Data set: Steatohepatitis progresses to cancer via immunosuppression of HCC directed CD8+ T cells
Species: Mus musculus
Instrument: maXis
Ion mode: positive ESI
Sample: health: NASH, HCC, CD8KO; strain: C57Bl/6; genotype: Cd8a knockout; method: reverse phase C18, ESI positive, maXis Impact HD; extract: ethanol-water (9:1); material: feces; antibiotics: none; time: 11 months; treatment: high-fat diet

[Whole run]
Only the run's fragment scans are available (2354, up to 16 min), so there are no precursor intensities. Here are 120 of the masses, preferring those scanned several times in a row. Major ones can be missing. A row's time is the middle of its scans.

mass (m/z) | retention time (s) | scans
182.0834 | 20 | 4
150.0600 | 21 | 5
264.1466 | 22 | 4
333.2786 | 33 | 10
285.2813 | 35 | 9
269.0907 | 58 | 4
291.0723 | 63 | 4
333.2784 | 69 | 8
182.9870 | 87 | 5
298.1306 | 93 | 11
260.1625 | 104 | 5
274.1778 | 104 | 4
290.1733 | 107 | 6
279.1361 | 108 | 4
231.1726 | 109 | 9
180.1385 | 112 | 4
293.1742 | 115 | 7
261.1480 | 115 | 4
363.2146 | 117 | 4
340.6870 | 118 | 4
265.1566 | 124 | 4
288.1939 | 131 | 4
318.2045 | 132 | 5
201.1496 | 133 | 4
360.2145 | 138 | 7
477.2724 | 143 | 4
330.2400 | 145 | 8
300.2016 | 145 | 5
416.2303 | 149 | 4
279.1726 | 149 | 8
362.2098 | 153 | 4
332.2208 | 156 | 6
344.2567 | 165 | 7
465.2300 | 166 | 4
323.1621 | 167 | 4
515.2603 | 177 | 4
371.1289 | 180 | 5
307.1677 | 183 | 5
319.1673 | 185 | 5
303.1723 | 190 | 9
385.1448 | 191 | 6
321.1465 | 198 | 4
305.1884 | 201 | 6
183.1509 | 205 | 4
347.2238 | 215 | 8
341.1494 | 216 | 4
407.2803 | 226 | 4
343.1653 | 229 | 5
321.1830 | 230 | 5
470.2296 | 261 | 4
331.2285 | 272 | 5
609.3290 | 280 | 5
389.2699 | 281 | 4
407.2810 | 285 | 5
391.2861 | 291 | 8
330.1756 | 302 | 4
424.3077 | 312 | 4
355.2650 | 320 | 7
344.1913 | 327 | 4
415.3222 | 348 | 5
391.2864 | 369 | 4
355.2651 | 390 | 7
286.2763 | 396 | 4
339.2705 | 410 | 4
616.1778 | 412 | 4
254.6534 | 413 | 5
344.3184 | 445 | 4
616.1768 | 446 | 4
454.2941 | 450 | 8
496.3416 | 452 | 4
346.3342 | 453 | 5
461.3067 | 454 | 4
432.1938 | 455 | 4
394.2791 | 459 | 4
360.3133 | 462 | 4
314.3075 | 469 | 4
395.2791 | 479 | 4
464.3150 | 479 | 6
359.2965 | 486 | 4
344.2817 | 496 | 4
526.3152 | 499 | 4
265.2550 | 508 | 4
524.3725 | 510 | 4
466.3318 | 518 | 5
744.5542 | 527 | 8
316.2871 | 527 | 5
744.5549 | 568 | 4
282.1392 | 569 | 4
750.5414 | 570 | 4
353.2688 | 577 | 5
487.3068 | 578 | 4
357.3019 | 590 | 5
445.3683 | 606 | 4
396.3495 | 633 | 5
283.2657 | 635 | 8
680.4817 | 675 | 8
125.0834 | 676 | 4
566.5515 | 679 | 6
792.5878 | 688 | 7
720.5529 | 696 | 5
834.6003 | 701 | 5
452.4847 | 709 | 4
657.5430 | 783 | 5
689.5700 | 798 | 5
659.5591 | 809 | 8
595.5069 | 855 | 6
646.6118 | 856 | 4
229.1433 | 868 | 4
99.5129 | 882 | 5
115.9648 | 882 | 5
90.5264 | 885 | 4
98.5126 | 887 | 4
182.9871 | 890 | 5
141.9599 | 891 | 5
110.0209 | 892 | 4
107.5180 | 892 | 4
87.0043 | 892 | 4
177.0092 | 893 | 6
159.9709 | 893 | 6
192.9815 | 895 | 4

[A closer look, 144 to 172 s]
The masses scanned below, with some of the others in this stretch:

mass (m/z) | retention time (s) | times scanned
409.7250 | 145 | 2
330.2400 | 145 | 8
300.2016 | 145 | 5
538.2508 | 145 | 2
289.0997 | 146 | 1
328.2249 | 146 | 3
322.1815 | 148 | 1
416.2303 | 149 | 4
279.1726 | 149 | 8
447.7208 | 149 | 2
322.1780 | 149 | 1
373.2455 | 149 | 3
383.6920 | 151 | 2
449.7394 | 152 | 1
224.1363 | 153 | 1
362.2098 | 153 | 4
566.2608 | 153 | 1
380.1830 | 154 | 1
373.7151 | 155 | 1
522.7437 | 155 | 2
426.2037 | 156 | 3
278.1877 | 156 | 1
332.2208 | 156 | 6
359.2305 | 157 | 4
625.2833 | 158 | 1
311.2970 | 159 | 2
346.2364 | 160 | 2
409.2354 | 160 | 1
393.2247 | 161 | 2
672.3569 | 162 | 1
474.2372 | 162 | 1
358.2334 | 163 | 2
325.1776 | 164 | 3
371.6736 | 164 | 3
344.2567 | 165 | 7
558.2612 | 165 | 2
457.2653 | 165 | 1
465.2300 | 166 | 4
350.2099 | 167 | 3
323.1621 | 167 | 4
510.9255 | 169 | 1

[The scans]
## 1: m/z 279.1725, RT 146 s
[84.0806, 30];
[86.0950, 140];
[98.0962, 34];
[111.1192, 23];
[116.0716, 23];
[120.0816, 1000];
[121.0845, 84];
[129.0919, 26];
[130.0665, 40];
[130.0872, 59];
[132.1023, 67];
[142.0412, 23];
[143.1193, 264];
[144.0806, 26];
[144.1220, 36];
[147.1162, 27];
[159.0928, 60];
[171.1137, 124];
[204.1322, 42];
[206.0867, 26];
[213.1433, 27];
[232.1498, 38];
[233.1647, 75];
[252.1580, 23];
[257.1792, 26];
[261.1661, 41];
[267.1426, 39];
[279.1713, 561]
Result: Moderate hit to H-Phe-Leu-OH, CC(C)CC(NC(=O)C(N)Cc1ccccc1)C(=O)O; C15H22N2O3 as [M+H]+. The formula is firmer than the structure. Ambiguous: Phenylalanylisoleucine (CCC(C)C(NC(=O)C(N)Cc1ccccc1)C(=O)O) fits too.
Assigned peaks:
- 279.1713 = C15H23N2O3+ (precursor)
- 233.1647 = C14H21N2O+
- 159.0928 = C10H11N2+
- 147.1162 = C11H15+
- 132.1023 = C6H14NO2+
- 130.0872 = C6H12NO2+
- 120.0816 = C8H10N+
- 86.0950 = C5H12N+
- 84.0806 = C5H10N+

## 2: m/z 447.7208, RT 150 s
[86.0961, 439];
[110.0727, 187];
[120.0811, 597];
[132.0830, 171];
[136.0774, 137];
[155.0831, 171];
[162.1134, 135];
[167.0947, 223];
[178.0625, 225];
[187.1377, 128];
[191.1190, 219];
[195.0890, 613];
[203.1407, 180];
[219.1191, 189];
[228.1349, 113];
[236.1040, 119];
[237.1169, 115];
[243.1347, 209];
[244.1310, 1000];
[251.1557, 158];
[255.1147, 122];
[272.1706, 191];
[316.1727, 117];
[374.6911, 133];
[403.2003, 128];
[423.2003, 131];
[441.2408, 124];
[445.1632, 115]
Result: By mass alone: 120.0811 C8H10N+, 86.0961 C5H12N+.

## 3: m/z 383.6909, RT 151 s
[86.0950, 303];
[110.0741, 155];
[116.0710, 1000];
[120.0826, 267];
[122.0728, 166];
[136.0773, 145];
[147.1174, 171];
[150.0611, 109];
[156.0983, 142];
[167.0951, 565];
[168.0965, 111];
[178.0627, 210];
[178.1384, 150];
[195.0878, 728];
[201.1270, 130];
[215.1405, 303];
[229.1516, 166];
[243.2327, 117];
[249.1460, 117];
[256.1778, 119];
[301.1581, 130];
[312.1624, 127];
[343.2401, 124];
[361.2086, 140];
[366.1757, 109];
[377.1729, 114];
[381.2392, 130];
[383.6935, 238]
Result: By mass alone: 147.1174 C11H15+, 116.0710 C5H10NO2+, 86.0950 C5H12N+.

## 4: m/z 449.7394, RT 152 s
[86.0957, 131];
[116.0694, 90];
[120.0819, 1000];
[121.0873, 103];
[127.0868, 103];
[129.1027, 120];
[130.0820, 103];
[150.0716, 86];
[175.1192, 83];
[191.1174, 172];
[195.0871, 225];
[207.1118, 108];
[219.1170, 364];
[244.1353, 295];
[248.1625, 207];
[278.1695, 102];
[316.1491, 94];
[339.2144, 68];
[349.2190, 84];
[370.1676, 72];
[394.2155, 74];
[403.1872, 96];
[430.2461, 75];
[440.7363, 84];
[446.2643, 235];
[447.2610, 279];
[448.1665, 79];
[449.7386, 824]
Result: By mass alone: 116.0694 C5H10NO2+, 86.0957 C5H12N+.

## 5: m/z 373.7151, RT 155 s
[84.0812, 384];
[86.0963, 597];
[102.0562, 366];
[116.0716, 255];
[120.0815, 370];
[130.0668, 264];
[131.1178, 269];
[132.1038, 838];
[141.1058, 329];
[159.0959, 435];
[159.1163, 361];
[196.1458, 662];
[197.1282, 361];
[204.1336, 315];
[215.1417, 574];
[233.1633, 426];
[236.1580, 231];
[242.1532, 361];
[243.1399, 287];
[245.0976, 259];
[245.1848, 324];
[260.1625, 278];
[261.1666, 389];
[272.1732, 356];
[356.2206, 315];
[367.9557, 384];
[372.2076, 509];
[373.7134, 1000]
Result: By mass alone: 116.0716 C5H10NO2+, 102.0562 C4H8NO2+, 86.0963 C5H12N+, 84.0812 C5H10N+.

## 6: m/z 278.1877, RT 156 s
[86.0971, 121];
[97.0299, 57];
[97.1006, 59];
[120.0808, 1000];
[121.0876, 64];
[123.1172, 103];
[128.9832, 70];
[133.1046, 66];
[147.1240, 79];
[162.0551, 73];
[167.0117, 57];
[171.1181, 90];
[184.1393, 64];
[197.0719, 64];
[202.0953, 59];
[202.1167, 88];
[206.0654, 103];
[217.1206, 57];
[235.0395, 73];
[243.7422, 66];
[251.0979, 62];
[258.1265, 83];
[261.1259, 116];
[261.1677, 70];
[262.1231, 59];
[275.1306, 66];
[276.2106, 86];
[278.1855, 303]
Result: By mass alone: 123.1172 C9H15+, 97.1006 C7H13+, 97.0299 C5H5O2+, 86.0971 C5H12N+. Candidate ion formulas, none certain: C20H24N+ 0.28.

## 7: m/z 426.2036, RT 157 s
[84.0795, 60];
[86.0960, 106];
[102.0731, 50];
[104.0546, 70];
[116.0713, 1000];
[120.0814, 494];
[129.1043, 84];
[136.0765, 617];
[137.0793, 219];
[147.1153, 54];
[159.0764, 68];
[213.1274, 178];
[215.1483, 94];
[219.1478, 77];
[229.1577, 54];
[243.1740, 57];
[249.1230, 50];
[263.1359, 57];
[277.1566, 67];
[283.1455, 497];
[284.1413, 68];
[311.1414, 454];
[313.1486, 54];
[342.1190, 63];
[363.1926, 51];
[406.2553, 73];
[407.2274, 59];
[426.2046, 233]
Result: C23H28N3O5+; most likely C23H27N3O5 as [M+H]+. No structure assigned. (p = 0.88).
Chance of each structure for C23H27N3O5 [M+H]+:
- 20% Tyr-Phe-Pro, NC(Cc1ccc(O)cc1)C(=O)NC(Cc1ccccc1)C(=O)N1CCCC1C(=O)O
- 20% Phe-Tyr-Pro, NC(Cc1ccccc1)C(=O)NC(Cc1ccc(O)cc1)C(=O)N1CCCC1C(=O)O
- 3% NC(Cc1ccccc1)C(=O)NC(Cc1ccccc1O)C(=O)N1CCCC1C(=O)O (in silico)
- 3% NC(Cc1ccccc1)C(=O)NC(Cc1cccc(O)c1)C(=O)N1CCCC1C(=O)O (in silico)
- 54% something else
Assigned peaks:
- 426.2046 = C23H28N3O5+ (precursor)
- 249.1230 = C13H17N2O3+
- 243.1740 = C17H23O+
- 229.1577 = C16H21O+
- 219.1478 = C13H19N2O+
- 213.1274 = C15H17O+
- 159.0764 = C6H11N2O3+
- 147.1153 = C11H15+
- 136.0765 = C8H10NO+
- 120.0814 = C8H10N+
- 116.0713 = C5H10NO2+
- 86.0960 = C5H12N+
- 84.0795 = C5H10N+

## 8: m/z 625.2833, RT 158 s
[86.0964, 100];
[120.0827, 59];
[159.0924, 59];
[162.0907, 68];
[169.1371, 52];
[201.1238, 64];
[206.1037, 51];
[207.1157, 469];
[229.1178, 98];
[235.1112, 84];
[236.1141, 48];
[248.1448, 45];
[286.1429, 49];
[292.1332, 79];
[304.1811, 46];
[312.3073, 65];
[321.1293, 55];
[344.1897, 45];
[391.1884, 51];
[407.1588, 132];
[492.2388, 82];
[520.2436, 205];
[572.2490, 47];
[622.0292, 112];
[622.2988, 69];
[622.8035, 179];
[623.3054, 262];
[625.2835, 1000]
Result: By mass alone: 86.0964 C5H12N+.

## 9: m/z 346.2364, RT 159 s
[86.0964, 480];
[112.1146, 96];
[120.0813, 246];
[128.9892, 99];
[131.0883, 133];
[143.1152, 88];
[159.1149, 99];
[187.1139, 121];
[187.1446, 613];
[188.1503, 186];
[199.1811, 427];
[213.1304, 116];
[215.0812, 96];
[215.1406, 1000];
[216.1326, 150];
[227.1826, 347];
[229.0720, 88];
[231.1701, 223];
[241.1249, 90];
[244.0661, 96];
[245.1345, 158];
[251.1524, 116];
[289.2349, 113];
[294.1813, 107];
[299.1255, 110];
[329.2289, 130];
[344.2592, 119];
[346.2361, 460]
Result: C16H32N3O5+; most likely C16H31N3O5 as [M+H]+. No structure assigned. A better scan would help confirm this. (p = 0.89).
Assigned peaks:
- 346.2361 = C16H32N3O5+ (precursor)
- 294.1813 = C15H24N3O3+
- 231.1701 = C11H23N2O3+
- 216.1326 = C9H18N3O3+
- 199.1811 = C11H23N2O+
- 187.1446 = C9H19N2O2+
- 120.0813 = C8H10N+
- 86.0964 = C5H12N+

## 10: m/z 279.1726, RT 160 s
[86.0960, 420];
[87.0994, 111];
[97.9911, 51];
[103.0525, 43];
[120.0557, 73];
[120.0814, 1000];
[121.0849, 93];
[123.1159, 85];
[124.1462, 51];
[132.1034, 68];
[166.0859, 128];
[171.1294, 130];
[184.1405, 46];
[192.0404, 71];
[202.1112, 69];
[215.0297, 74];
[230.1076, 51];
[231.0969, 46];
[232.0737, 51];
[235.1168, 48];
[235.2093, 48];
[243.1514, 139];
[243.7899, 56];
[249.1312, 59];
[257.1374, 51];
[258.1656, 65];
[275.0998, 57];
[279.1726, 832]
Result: Tentatively H-Leu-Phe-OH, CC(C)CC(N)C(=O)NC(Cc1ccccc1)C(=O)O or a related isomer (C15H22N2O3, [M+H]+). (p = 0.58).
Chance of each structure for C15H22N2O3 [M+H]+:
- 14% H-Leu-Phe-OH, CC(C)CC(N)C(=O)NC(Cc1ccccc1)C(=O)O
- 86% something else
Assigned peaks:
- 279.1726 = C15H23N2O3+ (precursor)
- 243.1514 = C15H19N2O+
- 166.0859 = C9H12NO2+
- 132.1034 = C6H14NO2+
- 123.1159 = C9H15+
- 120.0814 = C8H10N+
- 103.0525 = C8H7+
- 86.0960 = C5H12N+

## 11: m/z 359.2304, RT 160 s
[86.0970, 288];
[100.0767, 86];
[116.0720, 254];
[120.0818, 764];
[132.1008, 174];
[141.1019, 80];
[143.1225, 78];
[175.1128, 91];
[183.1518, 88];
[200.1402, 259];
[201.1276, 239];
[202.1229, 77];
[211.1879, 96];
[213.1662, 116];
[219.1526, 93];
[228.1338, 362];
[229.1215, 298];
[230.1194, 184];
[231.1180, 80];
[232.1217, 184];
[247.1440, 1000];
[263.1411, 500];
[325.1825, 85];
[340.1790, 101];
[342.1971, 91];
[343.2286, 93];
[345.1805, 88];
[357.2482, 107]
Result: C16H31N4O5+; most likely C16H30N4O5 as [M+H]+. No structure assigned. (p = 0.93).
Assigned peaks:
- 263.1411 = C14H19N2O3+
- 247.1440 = C14H19N2O2+
- 230.1194 = C14H16NO2+
- 228.1338 = C10H18N3O3+
- 202.1229 = C13H16NO+
- 201.1276 = C14H17O+
- 200.1402 = C9H18N3O2+
- 175.1128 = C12H15O+
- 141.1019 = C7H13N2O+
- 132.1008 = C6H14NO2+
- 120.0818 = C8H10N+
- 116.0720 = C5H10NO2+
- 100.0767 = C5H10NO+
- 86.0970 = C5H12N+

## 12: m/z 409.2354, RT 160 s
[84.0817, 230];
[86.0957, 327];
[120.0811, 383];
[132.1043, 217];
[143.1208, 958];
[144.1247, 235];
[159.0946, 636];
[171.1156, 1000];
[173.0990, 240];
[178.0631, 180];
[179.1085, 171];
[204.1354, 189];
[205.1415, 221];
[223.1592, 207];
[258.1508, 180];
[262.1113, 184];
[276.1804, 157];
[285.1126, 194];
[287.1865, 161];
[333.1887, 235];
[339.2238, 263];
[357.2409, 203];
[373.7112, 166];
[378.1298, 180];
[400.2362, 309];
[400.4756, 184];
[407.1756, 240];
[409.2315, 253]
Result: By mass alone: 120.0811 C8H10N+, 86.0957 C5H12N+, 84.0817 C5H10N+.

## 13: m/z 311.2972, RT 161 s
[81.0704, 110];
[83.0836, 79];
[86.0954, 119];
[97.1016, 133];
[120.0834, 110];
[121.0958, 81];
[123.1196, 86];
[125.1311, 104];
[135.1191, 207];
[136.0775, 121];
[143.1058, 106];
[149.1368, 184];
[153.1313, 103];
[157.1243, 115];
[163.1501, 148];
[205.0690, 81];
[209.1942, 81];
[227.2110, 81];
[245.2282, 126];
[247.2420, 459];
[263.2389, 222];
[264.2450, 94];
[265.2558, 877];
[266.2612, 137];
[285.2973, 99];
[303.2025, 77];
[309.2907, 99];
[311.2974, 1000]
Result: Mass differences fit C2H6O to 265.2558. By mass alone: 97.1016 C7H13+, 86.0954 C5H12N+, 81.0704 C6H9+.

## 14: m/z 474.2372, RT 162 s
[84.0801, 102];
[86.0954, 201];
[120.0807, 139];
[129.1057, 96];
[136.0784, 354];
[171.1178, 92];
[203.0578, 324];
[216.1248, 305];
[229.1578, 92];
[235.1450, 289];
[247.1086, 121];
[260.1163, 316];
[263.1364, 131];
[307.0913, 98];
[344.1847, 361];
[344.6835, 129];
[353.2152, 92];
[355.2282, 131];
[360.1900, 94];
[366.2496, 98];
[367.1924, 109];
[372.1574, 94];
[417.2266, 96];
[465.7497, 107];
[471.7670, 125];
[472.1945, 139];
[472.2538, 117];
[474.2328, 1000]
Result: By mass alone: 86.0954 C5H12N+, 84.0801 C5H10N+.

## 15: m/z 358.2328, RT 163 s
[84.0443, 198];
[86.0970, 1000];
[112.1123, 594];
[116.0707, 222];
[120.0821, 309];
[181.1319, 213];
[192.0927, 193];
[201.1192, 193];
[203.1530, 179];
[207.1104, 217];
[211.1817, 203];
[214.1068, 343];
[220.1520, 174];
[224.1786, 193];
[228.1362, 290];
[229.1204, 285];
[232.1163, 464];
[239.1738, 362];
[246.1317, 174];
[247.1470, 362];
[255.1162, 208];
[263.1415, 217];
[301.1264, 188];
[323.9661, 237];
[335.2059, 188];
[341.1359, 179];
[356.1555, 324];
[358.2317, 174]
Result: By mass alone: 116.0707 C5H10NO2+, 112.1123 C7H14N+, 86.0970 C5H12N+. Candidate ion formulas, none certain: C17H32N3O5+ 0.10.

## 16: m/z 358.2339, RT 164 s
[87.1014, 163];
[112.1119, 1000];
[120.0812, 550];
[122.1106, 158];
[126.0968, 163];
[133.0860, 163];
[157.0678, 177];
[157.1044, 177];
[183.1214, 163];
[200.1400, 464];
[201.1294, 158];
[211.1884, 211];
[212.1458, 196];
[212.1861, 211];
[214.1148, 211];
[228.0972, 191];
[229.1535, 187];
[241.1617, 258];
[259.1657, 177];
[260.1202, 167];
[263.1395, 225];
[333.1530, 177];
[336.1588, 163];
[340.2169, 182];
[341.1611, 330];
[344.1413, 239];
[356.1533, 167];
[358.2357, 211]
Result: By mass alone: 120.0812 C8H10N+, 112.1119 C7H14N+.

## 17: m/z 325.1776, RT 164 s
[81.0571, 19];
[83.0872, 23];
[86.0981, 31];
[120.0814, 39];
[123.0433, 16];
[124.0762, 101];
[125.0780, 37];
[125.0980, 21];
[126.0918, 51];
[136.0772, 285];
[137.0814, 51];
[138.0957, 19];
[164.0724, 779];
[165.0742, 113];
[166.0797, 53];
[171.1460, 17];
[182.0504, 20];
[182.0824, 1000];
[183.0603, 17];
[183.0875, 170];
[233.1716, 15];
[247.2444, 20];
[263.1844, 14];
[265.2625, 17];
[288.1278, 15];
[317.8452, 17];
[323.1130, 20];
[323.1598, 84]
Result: Tentative composition C16H25N2O5+. This spectrum alone may not be enough to confirm it. (p = 0.72).
Assigned peaks:
- 182.0824 = C9H12NO3+
- 136.0772 = C8H10NO+
- 126.0918 = C7H12NO+
- 124.0762 = C7H10NO+

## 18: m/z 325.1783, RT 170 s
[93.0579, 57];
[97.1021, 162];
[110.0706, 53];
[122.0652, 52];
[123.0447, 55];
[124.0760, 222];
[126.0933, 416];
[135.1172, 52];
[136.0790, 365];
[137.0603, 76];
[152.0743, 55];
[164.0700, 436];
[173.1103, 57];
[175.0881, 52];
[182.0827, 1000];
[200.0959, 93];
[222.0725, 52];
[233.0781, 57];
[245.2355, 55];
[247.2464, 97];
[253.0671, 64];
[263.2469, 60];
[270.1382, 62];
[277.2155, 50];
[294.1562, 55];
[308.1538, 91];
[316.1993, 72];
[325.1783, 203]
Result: Tentative composition C16H25N2O5+. This spectrum alone may not be enough to confirm it. (p = 0.62).
Assigned peaks:
- 325.1783 = C16H25N2O5+ (precursor)
- 182.0827 = C9H12NO3+
- 175.0881 = C10H11N2O+
- 164.0700 = C9H10NO2+
- 137.0603 = C8H9O2+
- 135.1172 = C10H15+
- 124.0760 = C7H10NO+
- 123.0447 = C7H7O2+
- 97.1021 = C7H13+

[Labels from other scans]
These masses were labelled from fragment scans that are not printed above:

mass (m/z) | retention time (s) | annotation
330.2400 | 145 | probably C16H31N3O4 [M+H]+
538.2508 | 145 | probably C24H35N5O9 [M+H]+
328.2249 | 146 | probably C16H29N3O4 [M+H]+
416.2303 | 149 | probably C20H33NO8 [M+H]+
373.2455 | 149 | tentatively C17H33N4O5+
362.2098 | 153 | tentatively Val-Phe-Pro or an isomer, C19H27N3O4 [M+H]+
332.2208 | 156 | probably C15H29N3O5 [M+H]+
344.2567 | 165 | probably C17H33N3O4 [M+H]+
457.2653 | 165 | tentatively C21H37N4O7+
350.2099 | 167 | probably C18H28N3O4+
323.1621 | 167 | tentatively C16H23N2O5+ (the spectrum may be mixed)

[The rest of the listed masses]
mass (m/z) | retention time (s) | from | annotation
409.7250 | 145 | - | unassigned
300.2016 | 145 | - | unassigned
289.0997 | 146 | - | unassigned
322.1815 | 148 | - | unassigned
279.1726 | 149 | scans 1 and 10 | tentatively H-Phe-Leu-OH or an isomer, C15H22N2O3 [M+H]+
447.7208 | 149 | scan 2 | unassigned
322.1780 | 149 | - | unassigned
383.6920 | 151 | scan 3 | unassigned
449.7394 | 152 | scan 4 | unassigned
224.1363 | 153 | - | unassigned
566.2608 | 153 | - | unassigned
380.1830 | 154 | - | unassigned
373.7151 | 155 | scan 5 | unassigned
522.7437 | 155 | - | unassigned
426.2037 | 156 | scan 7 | probably C23H27N3O5 [M+H]+
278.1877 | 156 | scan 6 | unassigned
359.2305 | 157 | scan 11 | probably C16H30N4O5 [M+H]+
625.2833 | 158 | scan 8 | unassigned
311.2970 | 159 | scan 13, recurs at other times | unassigned (perhaps background, or a peak's tail)
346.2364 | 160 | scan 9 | probably C16H31N3O5 [M+H]+
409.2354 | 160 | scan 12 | unassigned
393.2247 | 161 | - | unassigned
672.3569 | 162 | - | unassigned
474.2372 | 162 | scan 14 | unassigned
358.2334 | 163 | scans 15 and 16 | unassigned
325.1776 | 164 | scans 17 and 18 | tentatively C16H25N2O5+
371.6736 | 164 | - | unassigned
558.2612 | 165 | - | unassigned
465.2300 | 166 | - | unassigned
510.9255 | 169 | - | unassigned